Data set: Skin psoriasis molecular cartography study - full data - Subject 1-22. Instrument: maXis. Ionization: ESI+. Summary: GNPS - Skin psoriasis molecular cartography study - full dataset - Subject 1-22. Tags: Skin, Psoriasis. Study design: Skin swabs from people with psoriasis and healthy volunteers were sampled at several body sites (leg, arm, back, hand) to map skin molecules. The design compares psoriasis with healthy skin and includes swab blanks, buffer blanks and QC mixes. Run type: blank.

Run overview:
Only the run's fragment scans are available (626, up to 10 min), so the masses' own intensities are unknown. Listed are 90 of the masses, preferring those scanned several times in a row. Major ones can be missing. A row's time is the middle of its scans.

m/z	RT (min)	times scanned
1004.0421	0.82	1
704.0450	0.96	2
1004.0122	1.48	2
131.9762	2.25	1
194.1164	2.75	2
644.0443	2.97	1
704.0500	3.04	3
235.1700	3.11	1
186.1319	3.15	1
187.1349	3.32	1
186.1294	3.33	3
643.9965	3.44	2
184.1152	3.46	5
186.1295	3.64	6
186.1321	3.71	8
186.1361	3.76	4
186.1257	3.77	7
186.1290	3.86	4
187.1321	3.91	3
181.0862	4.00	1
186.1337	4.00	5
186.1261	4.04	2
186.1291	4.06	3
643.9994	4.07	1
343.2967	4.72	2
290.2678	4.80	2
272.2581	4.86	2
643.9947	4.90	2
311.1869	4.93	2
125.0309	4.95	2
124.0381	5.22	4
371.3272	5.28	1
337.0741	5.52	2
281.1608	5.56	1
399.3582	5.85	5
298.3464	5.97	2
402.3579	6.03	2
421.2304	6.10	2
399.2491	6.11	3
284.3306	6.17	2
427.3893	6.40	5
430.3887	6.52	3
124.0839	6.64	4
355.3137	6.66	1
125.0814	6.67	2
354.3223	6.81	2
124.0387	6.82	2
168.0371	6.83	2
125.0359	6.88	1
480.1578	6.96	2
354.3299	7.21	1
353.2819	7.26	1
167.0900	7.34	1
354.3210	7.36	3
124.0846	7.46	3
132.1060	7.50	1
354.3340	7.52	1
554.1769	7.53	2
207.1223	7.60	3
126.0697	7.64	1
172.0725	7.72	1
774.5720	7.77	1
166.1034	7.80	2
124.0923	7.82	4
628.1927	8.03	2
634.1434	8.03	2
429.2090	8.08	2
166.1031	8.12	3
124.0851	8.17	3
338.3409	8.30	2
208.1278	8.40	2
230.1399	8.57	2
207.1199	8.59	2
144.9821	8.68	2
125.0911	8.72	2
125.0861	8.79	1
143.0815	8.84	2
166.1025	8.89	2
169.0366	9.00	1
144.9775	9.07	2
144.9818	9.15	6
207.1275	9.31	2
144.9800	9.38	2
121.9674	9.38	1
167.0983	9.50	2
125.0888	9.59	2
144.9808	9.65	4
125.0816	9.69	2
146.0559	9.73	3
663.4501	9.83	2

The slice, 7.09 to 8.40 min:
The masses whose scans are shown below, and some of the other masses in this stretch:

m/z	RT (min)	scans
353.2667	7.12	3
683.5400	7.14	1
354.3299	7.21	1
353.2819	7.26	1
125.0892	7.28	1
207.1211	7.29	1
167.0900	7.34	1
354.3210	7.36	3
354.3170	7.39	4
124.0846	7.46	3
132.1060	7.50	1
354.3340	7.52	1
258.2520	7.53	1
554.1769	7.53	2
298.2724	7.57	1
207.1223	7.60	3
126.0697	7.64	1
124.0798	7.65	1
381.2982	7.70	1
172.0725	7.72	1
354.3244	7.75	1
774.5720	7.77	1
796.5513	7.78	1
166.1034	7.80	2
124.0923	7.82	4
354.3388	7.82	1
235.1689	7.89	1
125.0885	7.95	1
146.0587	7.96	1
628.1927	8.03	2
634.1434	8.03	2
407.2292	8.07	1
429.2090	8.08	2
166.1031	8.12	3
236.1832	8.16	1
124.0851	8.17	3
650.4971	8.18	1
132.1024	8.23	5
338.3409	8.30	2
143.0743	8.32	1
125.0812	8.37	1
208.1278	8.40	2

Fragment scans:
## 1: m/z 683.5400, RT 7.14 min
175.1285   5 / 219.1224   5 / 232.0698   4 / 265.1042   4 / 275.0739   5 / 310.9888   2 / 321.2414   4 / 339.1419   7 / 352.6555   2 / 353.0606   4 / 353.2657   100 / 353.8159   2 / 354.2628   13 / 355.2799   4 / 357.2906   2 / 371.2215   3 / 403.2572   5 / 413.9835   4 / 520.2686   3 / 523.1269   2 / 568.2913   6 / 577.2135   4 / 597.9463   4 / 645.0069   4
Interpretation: Best ion formula, uncertain: C38H76NaO8+. This scan alone may not settle the call. (p = 0.88).
Peaks:
- 355.2799 C19H40NaO4+
- 219.1224 C10H19O5+

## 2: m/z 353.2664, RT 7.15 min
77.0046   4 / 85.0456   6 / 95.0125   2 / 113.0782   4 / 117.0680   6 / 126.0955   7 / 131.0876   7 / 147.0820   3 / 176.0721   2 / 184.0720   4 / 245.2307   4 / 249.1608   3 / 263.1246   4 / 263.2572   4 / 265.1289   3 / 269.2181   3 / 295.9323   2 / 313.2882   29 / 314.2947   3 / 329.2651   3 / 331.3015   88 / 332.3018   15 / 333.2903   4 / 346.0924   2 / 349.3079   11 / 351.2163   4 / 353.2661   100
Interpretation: Composition C19H38NaO4+; not identified further. Another ion of the same compound would help confirm this. Much of the strong signal is not assigned to this ion.

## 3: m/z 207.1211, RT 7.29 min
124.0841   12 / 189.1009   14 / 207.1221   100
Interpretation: Best ion formula, uncertain: C8H16N4NaO+. Another ion of the same compound would help confirm this.

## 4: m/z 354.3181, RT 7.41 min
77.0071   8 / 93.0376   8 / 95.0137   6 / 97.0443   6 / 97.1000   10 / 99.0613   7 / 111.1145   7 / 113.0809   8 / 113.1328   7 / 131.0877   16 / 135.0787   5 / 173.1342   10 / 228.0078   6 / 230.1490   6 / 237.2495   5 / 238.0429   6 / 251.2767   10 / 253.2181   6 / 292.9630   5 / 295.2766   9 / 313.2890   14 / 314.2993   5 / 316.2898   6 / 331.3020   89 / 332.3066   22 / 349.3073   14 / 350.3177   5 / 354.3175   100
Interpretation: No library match. No formula scored well. By mass alone: 113.1328 C8H17+, 113.0809 C4H9N4+, 97.1000 C7H13+, 95.0137 C5H3O2+.

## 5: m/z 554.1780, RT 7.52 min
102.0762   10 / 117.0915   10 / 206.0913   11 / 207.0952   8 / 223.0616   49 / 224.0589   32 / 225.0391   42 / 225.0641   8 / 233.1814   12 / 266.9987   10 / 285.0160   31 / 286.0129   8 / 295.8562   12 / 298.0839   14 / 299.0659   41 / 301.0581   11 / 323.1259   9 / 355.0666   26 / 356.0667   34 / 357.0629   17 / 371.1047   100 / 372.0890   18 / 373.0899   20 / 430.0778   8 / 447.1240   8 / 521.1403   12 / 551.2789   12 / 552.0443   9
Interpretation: Reads as siloxane background ion. This scan alone may not settle the call. (p = 0.93)

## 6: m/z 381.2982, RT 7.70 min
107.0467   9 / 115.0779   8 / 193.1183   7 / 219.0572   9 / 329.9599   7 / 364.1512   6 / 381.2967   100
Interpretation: Composition C21H42NaO4+; not identified further. Another ion of the same compound would help confirm this.

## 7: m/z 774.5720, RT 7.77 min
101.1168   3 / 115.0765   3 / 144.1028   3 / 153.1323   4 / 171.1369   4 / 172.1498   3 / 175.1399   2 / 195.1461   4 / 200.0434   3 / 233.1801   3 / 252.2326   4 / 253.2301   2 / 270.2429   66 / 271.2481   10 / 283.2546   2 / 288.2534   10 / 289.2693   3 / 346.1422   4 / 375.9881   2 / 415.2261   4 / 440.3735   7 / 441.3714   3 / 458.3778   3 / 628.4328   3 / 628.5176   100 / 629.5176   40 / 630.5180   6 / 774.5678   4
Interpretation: [M+H]+ of C42H79NO11; a weak lead is Rhizoleucinoside, CCCCCCCC(CC(=O)NC(CO)CC(C)C)OC(=O)CC(CCCCCCC)OC(=O)CC(CCCCCCC)OC1OC(C)C(O)C(O)C1O or something close to it. (p = 0.56).
Peaks:
- 774.5678 C42H80NO11+ (precursor)
- 629.5176 C40H69O5+
- 628.5176 C36H70NO7+
- 440.3735 C26H50NO4+
- 288.2534 C16H34NO3+
- 270.2429 C16H32NO2+
- 171.1369 C10H19O2+

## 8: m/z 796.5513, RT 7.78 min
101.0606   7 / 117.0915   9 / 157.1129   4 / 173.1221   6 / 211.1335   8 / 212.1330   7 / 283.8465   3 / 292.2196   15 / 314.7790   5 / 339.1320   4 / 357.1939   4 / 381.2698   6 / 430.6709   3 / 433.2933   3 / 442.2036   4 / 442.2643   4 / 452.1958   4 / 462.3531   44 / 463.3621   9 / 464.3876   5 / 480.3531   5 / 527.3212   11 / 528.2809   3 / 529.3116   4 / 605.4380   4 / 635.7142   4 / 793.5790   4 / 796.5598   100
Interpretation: Elutes with scan 7, and together they fit one molecule, C42H79NO11, as [M+H]+ there and [M+Na]+ here. The ion is then C42H79NNaO11+.
Possible structures for C42H79NO11 [M+Na]+ (probability):
- Rhizoleucinoside, CCCCCCCC(CC(=O)NC(CO)CC(C)C)OC(=O)CC(CCCCCCC)OC(=O)CC(CCCCCCC)OC1OC(C)C(O)C(O)C1O 0.39
- other 0.61
Peaks:
- 796.5598 C42H79NNaO11+ (precursor)
- 605.4380 C34H62NaO7+
- 528.2809 C24H43NNaO10+
- 480.3531 C24H50NO8+
- 464.3876 C29H52O4+•
- 463.3621 C25H51O7+
- 462.3531 C26H49NNaO4+
- 442.2643 C19H40NO10+
- 442.2036 C19H33NNaO9+
- 292.2196 C22H28+•
- 211.1335 C12H19O3+
- 117.0915 C6H13O2+
- 101.0606 C5H9O2+

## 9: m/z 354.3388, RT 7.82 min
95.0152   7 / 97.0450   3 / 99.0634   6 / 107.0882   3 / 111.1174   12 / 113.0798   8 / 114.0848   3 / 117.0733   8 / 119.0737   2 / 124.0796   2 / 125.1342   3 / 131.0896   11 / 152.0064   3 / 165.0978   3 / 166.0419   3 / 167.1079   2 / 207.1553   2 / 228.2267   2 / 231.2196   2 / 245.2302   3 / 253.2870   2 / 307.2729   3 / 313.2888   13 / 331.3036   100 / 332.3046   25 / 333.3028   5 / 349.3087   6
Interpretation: Best ion formula, uncertain: C22H44NO2+. This scan alone may not settle the call. Much of the strong signal is not assigned to this ion.

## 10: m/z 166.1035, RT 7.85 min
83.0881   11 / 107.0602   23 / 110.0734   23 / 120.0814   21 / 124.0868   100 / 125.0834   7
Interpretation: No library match. No formula scored well.

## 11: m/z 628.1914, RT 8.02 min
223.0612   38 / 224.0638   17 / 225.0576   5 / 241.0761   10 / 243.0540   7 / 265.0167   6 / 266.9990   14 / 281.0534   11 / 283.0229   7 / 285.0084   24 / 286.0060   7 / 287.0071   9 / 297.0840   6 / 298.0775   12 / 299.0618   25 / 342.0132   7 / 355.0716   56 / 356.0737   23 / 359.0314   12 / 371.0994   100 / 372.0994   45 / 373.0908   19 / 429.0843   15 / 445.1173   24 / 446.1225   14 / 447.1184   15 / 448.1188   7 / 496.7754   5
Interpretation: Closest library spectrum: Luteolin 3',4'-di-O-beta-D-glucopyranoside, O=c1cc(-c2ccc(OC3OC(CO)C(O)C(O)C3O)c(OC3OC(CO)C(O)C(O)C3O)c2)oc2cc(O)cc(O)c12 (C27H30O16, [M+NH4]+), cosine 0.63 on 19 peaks; too weak to name it. No formula scored well.

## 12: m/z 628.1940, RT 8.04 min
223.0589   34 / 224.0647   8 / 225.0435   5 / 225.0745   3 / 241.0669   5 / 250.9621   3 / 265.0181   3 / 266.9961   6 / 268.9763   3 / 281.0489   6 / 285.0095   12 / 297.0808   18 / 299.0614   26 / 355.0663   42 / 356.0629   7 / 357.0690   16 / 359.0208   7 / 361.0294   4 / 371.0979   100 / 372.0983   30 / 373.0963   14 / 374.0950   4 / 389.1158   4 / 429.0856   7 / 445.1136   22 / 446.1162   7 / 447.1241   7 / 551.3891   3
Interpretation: Reads as siloxane background ion. (p = 0.95)

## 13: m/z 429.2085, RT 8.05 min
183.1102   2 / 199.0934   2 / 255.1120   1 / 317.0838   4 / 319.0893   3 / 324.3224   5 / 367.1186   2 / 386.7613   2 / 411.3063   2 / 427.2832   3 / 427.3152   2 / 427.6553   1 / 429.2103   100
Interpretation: Best ion formula, uncertain: C20H38NaO4S2+. Another ion of the same compound would help confirm this.

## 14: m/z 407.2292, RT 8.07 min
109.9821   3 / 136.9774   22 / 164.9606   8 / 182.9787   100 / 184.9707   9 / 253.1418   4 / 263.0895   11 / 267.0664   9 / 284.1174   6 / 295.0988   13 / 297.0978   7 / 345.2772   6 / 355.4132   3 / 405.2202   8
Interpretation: Likely formula C20H38O4S2 ([M+H]+, ion C20H39O4S2+). This scan alone may not settle the call. (p = 0.70).
Possible structures for C20H38O4S2 [M+H]+ (probability):
- CCCCC(CC)COC(=O)CSSCC(=O)OCC(CC)CCCC 0.24
- octyl 2-[(2-octoxy-2-oxoethyl)disulfanyl]acetate, CCCCCCCCOC(=O)CSSCC(=O)OCCCCCCCC 0.03
- CC(C)CC(C)CCOC(=O)CSSCC(=O)OCCC(C)CC(C)C 0.03
- other 0.70
Peaks:
- 182.9787 C4H7O4S2+

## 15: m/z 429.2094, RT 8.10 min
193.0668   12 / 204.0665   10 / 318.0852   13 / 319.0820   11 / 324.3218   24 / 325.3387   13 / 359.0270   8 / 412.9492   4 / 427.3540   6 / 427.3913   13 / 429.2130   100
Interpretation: Comes out with scan 14, and together they fit one molecule, C20H38O4S2, as [M+H]+ there and [M+Na]+ here. The ion is then C20H38NaO4S2+.

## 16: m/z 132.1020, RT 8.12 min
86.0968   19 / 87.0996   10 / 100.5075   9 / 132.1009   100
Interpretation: Composition C6H14NO2+; not identified further. This scan alone may not settle the call.

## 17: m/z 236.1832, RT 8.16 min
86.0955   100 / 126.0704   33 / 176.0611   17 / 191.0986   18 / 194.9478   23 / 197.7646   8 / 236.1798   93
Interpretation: Best ion formula, uncertain: C14H23N2O+. The selected precursor is its M+1 isotope peak. (p = 0.74)

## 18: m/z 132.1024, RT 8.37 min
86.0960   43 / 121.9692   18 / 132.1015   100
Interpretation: [M+H]+ of C6H13NO2; a weak lead is Leucine, CC(C)CC(N)C(=O)O or something close to it. This scan alone may not settle the call. (p = 0.54).
Peaks:
- 132.1015 C6H14NO2+ (precursor)
- 86.0960 C5H12N+ loss of CH2O2

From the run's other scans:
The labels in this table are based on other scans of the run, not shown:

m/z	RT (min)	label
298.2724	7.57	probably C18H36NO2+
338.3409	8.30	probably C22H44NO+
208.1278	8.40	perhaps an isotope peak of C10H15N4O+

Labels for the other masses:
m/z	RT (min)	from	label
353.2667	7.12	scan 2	probably C19H38NaO4+ (the spectrum may be mixed)
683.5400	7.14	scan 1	tentatively C38H76NaO8+
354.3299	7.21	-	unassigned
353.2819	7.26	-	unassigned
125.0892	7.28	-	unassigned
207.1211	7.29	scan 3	tentatively C8H16N4NaO+
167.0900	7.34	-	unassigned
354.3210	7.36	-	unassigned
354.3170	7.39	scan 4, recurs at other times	unassigned (perhaps background, or a peak's tail)
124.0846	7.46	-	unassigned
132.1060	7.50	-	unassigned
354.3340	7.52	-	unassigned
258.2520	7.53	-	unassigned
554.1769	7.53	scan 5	probably a siloxane background ion
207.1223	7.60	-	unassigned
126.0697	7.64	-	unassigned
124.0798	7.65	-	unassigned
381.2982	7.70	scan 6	probably C21H42NaO4+
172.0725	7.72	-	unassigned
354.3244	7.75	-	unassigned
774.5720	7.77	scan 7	tentatively Rhizoleucinoside or an isomer, C42H79NO11 [M+H]+
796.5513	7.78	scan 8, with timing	probably [M+Na]+ of the molecule that gives 774.5720 (tentatively Rhizoleucinoside or an isomer)
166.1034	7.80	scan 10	unassigned
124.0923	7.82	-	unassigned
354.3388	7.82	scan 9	tentatively C22H44NO2+ (the spectrum may be mixed)
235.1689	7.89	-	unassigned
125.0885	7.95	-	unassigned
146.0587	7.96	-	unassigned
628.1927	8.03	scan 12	probably a siloxane background ion
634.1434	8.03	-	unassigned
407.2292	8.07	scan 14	probably C20H38O4S2 [M+H]+
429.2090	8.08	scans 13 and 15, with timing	probably [M+Na]+ of the molecule that gives 407.2292 (C20H38O4S2)
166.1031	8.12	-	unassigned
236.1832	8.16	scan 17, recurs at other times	perhaps an isotope peak of C14H23N2O+ (perhaps background, or a peak's tail)
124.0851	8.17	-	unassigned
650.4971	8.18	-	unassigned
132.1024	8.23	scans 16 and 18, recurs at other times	tentatively Leucine or an isomer, C6H13NO2 [M+H]+ (perhaps background, or a peak's tail)
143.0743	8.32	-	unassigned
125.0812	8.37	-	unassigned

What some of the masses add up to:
- At 7.77 min, 2 masses probably come from one molecule, tentatively Rhizoleucinoside or an isomer (C42H79NO11): 774.5720 [M+H]+ and 796.5513 [M+Na]+.
- At 8.07 min, 2 masses probably come from one molecule, C20H38O4S2: 407.2292 [M+H]+ and 429.2090 [M+Na]+.